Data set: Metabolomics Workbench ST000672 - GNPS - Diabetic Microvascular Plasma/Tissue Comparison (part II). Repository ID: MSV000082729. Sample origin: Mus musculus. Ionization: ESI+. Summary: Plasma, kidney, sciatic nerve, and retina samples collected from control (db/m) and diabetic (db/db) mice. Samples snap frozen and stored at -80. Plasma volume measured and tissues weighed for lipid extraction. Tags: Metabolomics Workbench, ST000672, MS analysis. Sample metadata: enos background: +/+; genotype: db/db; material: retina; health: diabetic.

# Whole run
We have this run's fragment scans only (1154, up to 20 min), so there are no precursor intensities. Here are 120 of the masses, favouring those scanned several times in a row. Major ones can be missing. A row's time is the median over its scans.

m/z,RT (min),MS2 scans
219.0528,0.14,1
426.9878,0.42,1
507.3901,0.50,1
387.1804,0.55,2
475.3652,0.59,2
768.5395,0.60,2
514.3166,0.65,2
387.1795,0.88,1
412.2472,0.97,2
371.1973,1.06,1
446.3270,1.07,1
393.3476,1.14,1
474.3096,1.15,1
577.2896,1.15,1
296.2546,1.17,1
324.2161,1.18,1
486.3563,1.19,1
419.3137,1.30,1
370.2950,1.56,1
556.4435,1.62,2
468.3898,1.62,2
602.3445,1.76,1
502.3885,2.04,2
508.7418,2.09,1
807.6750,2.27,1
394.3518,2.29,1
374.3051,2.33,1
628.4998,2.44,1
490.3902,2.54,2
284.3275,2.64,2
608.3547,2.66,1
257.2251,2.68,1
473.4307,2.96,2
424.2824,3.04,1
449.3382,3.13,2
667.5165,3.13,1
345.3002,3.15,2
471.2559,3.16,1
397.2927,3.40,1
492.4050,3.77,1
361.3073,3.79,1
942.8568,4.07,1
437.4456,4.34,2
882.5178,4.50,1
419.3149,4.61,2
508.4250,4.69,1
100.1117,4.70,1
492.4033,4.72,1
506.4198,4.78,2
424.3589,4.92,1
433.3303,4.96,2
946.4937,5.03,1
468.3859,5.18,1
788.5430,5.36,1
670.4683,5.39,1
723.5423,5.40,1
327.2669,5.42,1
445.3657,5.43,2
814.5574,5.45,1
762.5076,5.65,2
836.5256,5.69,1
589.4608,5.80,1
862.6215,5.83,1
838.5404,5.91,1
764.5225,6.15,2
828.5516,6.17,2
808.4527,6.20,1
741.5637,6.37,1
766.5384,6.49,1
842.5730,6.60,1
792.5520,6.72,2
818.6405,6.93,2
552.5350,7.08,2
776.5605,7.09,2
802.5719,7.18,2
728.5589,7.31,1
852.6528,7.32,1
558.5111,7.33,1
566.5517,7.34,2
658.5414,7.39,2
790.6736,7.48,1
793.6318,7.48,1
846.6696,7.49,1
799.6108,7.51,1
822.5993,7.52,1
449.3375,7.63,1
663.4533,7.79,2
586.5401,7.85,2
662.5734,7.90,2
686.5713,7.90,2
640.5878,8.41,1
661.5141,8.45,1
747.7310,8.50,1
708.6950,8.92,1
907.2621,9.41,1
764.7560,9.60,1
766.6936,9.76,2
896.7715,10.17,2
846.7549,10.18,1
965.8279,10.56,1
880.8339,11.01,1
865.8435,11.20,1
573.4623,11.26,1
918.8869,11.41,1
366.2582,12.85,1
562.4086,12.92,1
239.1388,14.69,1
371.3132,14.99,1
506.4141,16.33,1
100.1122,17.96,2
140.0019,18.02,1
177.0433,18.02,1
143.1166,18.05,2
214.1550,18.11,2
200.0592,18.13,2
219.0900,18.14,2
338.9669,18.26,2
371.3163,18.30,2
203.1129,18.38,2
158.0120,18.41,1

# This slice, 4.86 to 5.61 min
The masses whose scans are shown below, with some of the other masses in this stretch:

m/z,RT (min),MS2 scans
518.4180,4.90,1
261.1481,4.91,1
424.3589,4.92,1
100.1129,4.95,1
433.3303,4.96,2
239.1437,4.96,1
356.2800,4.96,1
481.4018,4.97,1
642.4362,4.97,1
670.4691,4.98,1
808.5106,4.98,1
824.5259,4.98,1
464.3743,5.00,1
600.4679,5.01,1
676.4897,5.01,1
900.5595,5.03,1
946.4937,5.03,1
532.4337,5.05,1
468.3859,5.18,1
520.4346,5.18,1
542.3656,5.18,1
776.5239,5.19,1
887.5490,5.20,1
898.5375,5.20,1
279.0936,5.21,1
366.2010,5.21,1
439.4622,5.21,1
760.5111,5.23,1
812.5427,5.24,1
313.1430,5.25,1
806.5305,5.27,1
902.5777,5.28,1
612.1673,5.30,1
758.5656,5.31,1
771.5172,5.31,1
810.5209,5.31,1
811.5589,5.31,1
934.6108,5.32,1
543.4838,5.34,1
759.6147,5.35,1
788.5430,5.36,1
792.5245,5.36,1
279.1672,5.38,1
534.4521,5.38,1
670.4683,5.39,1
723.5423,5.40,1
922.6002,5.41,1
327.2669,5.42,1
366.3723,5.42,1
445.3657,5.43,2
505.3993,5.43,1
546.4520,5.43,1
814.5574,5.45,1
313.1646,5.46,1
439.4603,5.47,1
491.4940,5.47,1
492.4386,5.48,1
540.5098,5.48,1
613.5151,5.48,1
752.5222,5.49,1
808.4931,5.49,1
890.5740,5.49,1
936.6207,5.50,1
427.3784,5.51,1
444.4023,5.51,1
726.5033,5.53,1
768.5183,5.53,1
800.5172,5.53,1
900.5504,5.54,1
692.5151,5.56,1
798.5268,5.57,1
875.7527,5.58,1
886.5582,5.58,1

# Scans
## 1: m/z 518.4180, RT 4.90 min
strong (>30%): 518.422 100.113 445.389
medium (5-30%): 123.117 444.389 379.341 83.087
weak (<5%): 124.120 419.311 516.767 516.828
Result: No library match. No confident formula. Low-mass fragments fit 123.117 C9H15+, 100.113 C6H14N+, 83.087 C6H11+.

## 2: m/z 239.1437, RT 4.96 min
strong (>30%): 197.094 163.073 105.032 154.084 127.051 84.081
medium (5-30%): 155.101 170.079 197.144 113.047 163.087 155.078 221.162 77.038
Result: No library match. No confident formula. Low-mass fragments fit 77.038 C6H5+.

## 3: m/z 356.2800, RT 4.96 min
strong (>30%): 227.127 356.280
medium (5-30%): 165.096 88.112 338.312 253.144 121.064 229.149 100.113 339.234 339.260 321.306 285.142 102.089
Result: Tentative composition C20H38NO4+. This spectrum alone may not be enough to confirm it. Confidence 0.74.
Peak assignments:
  356.280 C20H38NO4+ precursor
  227.127 C12H19O4+ loss of C8H19N
  121.064 C8H9O+

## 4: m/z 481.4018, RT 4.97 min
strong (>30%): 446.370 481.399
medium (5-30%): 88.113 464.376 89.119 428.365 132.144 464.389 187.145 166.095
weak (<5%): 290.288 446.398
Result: Tentative composition C28H53N2O4+. Another ion of the same compound would help confirm this.

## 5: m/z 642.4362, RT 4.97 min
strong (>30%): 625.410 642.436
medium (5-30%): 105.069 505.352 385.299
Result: Tentative composition C38H60NO7+. Confidence 0.51.
Candidates for C38H56O7 [M+NH4]+, with the chance of each:
  CCCCCCCCCCCCCCCC(=O)OCC(O)C1OC(c2ccc(C)cc2)OC2COC(c3ccc(C)cc3)OC21 (in silico), p=0.10
  none of these, p=0.90
Peak assignments:
  642.436 C38H60NO7+ precursor
  625.410 C38H57O7+ loss of NH3
  505.352 C30H49O6+ loss of C8H11NO

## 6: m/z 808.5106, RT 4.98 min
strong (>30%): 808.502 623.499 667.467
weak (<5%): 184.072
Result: Fragments are those of a phosphatidylserine. Mass fits PS 38:6, C44H74NO10P, as [M+H]+.

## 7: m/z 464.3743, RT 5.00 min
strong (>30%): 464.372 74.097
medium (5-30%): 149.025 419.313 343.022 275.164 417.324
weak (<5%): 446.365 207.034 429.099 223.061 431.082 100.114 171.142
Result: Tentative composition C28H50NO4+. Confidence 0.73.
Peak assignments:
  464.372 C28H50NO4+ precursor
  446.365 C28H48NO3+ loss of H2O
  417.324 C26H43NO3+•
  74.097 C4H12N+

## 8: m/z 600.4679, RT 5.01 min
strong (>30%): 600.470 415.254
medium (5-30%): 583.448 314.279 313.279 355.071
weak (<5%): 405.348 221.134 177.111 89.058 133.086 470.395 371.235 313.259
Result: Ion formula C30H66NO10+; adduct and structure open. This scan alone may not settle the call. Confidence 0.95.
Peak assignments:
  600.470 C30H66NO10+ precursor
  415.254 C18H39O10+ loss of C12H27N
  313.279 C22H35N+•
  221.134 C17H17+
  133.086 C6H13O3+

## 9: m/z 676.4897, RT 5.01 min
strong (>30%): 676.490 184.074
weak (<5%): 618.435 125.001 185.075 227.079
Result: [M+H]+ of PC 28:1, C36H70NO8P (rule-based lipid annotation).
Peak assignments:
  676.490 C36H71NO8P+ precursor
  184.074 C5H15NO4P+
  125.001 C2H6O4P+

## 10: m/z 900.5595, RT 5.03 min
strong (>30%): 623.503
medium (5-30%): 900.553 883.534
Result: C47H83NO13P+; most likely C47H79O13P as [M+NH4]+. No structure assigned. Confidence 0.90. Class: Glycerophospholipids.
Peak assignments:
  900.553 C47H83NO13P+ precursor
  883.534 C47H80O13P+ loss of NH3

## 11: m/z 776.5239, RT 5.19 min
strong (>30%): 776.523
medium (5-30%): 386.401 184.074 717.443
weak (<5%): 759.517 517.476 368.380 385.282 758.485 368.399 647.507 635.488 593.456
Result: PC 36:7, C44H74NO8P, [M+H]+; phosphatidylcholine by its class-specific fragments.
Peak assignments:
  776.523 C44H75NO8P+ precursor
  759.517 C44H74NO7P+•
  647.507 C43H67O4+
  386.401 C24H52NO2+
  184.074 C5H15NO4P+

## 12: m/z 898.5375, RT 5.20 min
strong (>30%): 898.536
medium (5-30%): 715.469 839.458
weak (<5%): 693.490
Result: Tentative composition C45H82NNaO13P+. Another ion of the same compound would help confirm this. Confidence 0.56.

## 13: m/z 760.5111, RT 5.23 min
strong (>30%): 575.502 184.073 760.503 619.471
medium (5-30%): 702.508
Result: PS 34:2, C40H74NO10P, [M+H]+; phosphatidylserine by its class-specific fragments.
Peak assignments:
  702.508 C38H73NO8P+ loss of C2H2O2
  619.471 C34H68O7P+ loss of C6H7NO3
  575.502 C37H67O4+ loss of C3H8NO6P

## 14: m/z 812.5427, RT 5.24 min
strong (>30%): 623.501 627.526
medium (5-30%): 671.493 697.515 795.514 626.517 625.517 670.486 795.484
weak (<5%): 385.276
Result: Fragments are those of a phosphatidylglycerol (or its isomer BMP). Mass fits PG 38:6, C44H75O10P, as [M+NH4]+.
Peak assignments:
  795.514 C44H76O10P+ loss of NH3
  697.515 C40H74O7P+ loss of C4H5NO3
  671.493 C41H67O7+
  385.276 C25H37O3+

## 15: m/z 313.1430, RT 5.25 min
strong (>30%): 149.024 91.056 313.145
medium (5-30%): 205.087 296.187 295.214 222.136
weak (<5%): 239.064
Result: Likely Benzyl butyl phthalate, CCCCOC(=O)c1ccccc1C(=O)OCc1ccccc1 or a close isomer (C19H20O4, [M+H]+). Confidence 0.80. Class: Benzene and substituted derivatives. This scan alone may not settle the call.
Peak assignments:
  313.145 C19H21O4+ precursor
  205.087 C12H13O3+ loss of C7H8O
  149.024 C8H5O3+ loss of C11H16O

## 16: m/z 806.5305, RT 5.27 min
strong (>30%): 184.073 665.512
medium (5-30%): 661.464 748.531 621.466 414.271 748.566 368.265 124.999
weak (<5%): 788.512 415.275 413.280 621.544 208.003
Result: Tentative composition C45H77NO9P+. Confidence 0.73. Class: Glycerophospholipids.
Peak assignments:
  748.531 C43H75NO7P+ loss of C2H2O2
  621.544 C39H73O5+ loss of C6H4NO4P
  413.280 C23H42O4P+
  184.073 C5H15NO4P+
  124.999 C2H6O4P+

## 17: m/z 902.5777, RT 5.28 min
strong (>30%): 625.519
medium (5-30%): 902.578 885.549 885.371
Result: Lipid: PI 38:5 (C47H81O13P, [M+NH4]+).
Peak assignments:
  902.578 C47H85NO13P+ precursor
  885.549 C47H82O13P+ loss of NH3

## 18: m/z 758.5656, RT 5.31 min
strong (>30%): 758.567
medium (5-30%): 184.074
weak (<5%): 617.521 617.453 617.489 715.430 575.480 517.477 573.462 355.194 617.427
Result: PC 34:2, C42H80NO8P, [M+H]+; phosphatidylcholine by its class-specific fragments. Sum composition; the individual chains are not resolved.
Peak assignments:
  758.567 C42H81NO8P+ precursor
  617.489 C35H70O6P+ loss of C7H11NO2
  617.453 C34H66O7P+ loss of C8H15NO
  573.462 C33H66O5P+ loss of C9H15NO3
  517.477 C31H66O3P+
  184.074 C5H15NO4P+

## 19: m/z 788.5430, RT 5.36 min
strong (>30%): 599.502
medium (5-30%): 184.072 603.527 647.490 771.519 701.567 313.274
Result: [M+NH4]+ of PG 36:4, C42H75O10P (rule-based lipid annotation).
Peak assignments:
  771.519 C42H76O10P+ loss of NH3
  647.490 C39H67O7+
  599.502 C39H67O4+
  313.274 C19H37O3+

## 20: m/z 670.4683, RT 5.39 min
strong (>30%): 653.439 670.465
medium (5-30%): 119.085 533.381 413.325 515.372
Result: C40H64NO7+; most likely C40H60O7 as [M+NH4]+. No structure assigned. Confidence 0.79.
Peak assignments:
  670.465 C40H64NO7+ precursor
  653.439 C40H61O7+ loss of NH3
  533.381 C32H53O6+ loss of C8H11NO
  515.372 C32H51O5+ loss of C8H13NO2
  413.325 C24H45O5+
  119.085 C9H11+

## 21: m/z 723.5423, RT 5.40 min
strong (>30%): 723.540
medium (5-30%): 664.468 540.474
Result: A weak lead: SM 34:2;O2, C39H77N2O6P, [M+Na]+. Confidence 0.56.
Peak assignments:
  723.540 C39H77N2NaO6P+ precursor
  664.468 C36H68NNaO6P+ loss of C3H9N

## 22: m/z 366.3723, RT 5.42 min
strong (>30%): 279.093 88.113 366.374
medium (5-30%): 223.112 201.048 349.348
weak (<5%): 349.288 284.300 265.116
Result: Tentative composition C24H48NO+. Much of the strong signal is not assigned to this ion.

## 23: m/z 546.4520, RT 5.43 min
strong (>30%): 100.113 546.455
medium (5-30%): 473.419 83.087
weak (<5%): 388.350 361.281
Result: Tentative composition C34H60NO4+. This scan alone may not settle the call. Confidence 0.71.
Peak assignments:
  546.455 C34H60NO4+ precursor
  100.113 C6H14N+

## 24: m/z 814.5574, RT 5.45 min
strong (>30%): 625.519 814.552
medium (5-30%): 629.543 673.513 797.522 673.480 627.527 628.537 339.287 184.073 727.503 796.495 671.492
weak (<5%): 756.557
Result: PG 38:5, C44H77O10P, [M+NH4]+; phosphatidylglycerol (or its isomer BMP) by its class-specific fragments. Only the total of carbons and double bonds is known.
Peak assignments:
  814.552 C44H81NO10P+ precursor
  756.557 C42H79NO8P+ loss of C2H2O2
  673.480 C37H70O8P+ loss of C7H11NO2
  671.492 C41H67O7+

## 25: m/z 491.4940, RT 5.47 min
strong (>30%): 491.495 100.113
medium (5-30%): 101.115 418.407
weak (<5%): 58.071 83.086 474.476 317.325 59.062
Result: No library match. Formula candidates: C32H63N2O+ 0.31. Low-mass fragments fit 100.113 C6H14N+, 83.086 C6H11+.

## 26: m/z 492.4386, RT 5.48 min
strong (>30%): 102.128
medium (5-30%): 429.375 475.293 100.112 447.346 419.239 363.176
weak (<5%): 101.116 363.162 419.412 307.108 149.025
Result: Tentative composition C31H58NO3+. Confidence 0.78.
Peak assignments:
  429.375 C29H49O2+

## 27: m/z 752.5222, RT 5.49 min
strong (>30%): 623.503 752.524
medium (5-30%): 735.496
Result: Tentative composition C40H76NNaO8P+. This scan alone may not settle the call. Confidence 0.53.
Peak assignments:
  752.524 C40H76NNaO8P+ precursor
  735.496 C40H73NaO8P+ loss of NH3

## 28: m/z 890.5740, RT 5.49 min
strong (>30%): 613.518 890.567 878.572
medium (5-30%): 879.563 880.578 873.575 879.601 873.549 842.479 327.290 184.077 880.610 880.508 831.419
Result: The ion is best explained as C46H85NO13P+.
Peak assignments:
  890.567 C46H85NO13P+ precursor
  873.575 C46H84NO12P+•
  873.549 C46H82O13P+ loss of NH3
  613.518 C40H69O4+
  327.290 C20H39O3+
  184.077 C12H10NO+

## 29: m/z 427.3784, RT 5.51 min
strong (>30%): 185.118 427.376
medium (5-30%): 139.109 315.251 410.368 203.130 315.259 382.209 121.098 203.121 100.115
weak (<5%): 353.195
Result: C26H51O4+; most likely C26H50O4 as [M+H]+. No structure assigned. Confidence 0.81. Class: Fatty Acyls. This scan alone may not settle the call.
Candidates for C26H50O4 [M+H]+, with the chance of each:
  Dioctyl sebacate, CCCCCCCCOC(=O)CCCCCCCCC(=O)OCCCCCCCC, p=0.29
  bis (2ethylhexyl) sebacate, CCCCC(CC)COC(=O)CCCCCCCCC(=O)OCC(CC)CCCC, p=0.13
  none of these, p=0.58
Peak assignments:
  427.376 C26H51O4+ precursor
  185.118 C10H17O3+

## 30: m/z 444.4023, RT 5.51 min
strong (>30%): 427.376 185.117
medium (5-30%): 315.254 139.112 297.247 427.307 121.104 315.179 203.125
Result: Elutes with scan 29, and the two masses fit one molecule, C26H50O4, as [M+H]+ there and [M+NH4]+ here. That would make the ion C26H54NO4+.
Candidates for C26H50O4 [M+NH4]+, with the chance of each:
  Dioctyl sebacate, CCCCCCCCOC(=O)CCCCCCCCC(=O)OCCCCCCCC, p=0.29
  bis(6-methylheptyl) decanedioate, CC(C)CCCCCOC(=O)CCCCCCCCC(=O)OCCCCCC(C)C, p=0.06
  none of these, p=0.65
Peak assignments:
  427.376 C26H51O4+ loss of NH3
  315.254 C18H35O4+ loss of C8H19N
  185.117 C10H17O3+
  139.112 C9H15O+

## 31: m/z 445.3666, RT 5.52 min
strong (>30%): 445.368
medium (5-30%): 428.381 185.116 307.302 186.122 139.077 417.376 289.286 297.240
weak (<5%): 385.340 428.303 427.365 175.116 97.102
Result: Tentative composition C29H49O3+. This spectrum alone may not be enough to confirm it.

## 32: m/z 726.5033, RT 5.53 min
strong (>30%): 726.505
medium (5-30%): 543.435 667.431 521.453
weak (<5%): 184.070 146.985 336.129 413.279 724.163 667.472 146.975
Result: [M+Na]+ of PC 30:1, C38H74NO8P. Confidence 0.97.
Peak assignments:
  726.505 C38H74NNaO8P+ precursor
  667.431 C35H65NaO8P+ loss of C3H9N
  521.453 C31H62NaO4+
  413.279 C21H43NaO4P+
  146.985 C4H4O4P+

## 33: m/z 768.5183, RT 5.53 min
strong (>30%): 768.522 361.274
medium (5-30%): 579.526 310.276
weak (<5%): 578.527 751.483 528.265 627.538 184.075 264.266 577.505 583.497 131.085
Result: A weak lead: PS O-36:5, C42H74NO9P, [M+H]+. Confidence 0.53.
Peak assignments:
  768.522 C42H75NO9P+ precursor
  627.538 C41H71O4+ loss of CH4NO5P
  361.274 C23H37O3+
  310.276 C19H36NO2+
  184.075 C12H10NO+

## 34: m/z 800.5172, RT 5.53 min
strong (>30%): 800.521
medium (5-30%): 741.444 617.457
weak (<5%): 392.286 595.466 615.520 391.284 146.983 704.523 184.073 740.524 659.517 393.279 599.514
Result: A weak lead: PC 36:6, C44H76NO8P, [M+Na]+. Confidence 0.58.
Peak assignments:
  800.521 C44H76NNaO8P+ precursor
  741.444 C41H67NaO8P+ loss of C3H9N
  146.983 C2H5NaO4P+

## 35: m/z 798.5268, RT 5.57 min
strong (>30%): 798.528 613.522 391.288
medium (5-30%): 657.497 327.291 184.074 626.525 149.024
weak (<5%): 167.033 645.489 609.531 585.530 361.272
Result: [M+H]+ of PS 37:4, C43H76NO10P (rule-based lipid annotation).
Peak assignments:
  798.528 C43H77NO10P+ precursor
  645.489 C36H70O7P+ loss of C7H7NO3
  626.525 C37H73NO4P+ loss of C6H4O6
  613.522 C40H69O4+ loss of C3H8NO6P
  391.288 C27H37NO+•
  361.272 C23H37O3+
  327.291 C20H39O3+
  149.024 C8H5O3+

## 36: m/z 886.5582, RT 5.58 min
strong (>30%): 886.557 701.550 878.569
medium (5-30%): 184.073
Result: PS 44:9, C50H80NO10P, [M+H]+; phosphatidylserine by its class-specific fragments.

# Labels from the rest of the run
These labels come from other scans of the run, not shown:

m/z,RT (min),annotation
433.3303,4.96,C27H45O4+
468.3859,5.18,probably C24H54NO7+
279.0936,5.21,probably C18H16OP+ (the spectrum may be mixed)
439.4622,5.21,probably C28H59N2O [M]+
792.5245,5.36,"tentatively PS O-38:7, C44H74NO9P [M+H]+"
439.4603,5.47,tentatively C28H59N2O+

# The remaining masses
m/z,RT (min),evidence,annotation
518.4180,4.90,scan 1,not assigned
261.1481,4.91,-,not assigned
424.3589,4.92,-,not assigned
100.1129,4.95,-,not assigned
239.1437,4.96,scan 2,not assigned
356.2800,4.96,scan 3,tentatively C20H38NO4+
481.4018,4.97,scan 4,tentatively C28H53N2O4+
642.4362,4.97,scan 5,tentatively C38H60NO7+
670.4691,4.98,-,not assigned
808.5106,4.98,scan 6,"PS 38:6, C44H74NO10P [M+H]+"
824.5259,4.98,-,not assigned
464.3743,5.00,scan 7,tentatively C28H50NO4+
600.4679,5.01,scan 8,probably C30H66NO10+
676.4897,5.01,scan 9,"PC 28:1, C36H70NO8P [M+H]+"
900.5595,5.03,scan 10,probably C47H79O13P [M+NH4]+
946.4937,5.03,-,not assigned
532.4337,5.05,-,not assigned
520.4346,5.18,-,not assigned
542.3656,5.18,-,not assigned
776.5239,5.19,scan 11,"PC 36:7, C44H74NO8P [M+H]+"
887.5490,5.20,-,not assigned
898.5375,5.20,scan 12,tentatively C45H82NNaO13P+
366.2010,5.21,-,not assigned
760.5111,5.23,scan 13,"PS 34:2, C40H74NO10P [M+H]+"
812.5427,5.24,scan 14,"PG 38:6 or its isomer BMP, C44H75O10P [M+NH4]+"
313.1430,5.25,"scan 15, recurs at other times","likely Benzyl butyl phthalate or an isomer, C19H20O4 [M+H]+, usually a lab contaminant (perhaps background, or a peak's tail)"
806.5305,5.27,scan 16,tentatively C45H77NO9P+
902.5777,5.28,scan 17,"PI 38:5, C47H81O13P [M+NH4]+"
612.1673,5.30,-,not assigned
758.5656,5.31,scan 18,"PC 34:2, C42H80NO8P [M+H]+"
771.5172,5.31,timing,probably [M+H]+ of the molecule that gives 788.5430 (PG 36:4 or its isomer BMP)
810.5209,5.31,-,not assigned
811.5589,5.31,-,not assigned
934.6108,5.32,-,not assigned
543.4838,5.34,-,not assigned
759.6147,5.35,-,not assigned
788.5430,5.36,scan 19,"PG 36:4 or its isomer BMP, C42H75O10P [M+NH4]+"
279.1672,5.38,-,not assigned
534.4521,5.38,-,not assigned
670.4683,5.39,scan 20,probably C40H60O7 [M+NH4]+
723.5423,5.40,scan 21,"tentatively SM 34:2;O2, C39H77N2O6P [M+Na]+"
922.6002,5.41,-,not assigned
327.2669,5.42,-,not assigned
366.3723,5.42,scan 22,tentatively C24H48NO+ (the spectrum may be mixed)
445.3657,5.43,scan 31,tentatively C29H49O3+
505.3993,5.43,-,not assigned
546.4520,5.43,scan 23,tentatively C34H60NO4+
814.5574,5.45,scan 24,"PG 38:5 or its isomer BMP, C44H77O10P [M+NH4]+"
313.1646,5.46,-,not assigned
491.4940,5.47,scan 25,not assigned
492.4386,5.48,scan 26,tentatively C31H58NO3+
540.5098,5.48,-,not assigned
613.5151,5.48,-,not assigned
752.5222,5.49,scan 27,tentatively C40H76NNaO8P+
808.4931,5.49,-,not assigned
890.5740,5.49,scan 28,C46H85NO13P+
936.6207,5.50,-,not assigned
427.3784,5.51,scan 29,probably C26H50O4 [M+H]+
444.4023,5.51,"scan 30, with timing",probably [M+NH4]+ of the molecule that gives 427.3784 (C26H50O4)
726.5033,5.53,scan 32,"PC 30:1, C38H74NO8P [M+Na]+"
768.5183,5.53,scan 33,"tentatively PS O-36:5, C42H74NO9P [M+H]+"
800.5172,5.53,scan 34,"tentatively PC 36:6, C44H76NO8P [M+Na]+"
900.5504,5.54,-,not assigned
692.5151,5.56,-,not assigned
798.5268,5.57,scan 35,"PS 37:4, C43H76NO10P [M+H]+"
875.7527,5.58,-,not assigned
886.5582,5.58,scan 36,"PS 44:9, C50H80NO10P [M+H]+"

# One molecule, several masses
- At 5.36 min, 2 masses probably come from one molecule, PG 36:4 or its isomer BMP (C42H75O10P): 788.5430 [M+NH4]+ and 771.5172 [M+H]+.
- At 5.51 min, 2 masses probably come from one molecule, C26H50O4: 427.3784 [M+H]+ and 444.4023 [M+NH4]+.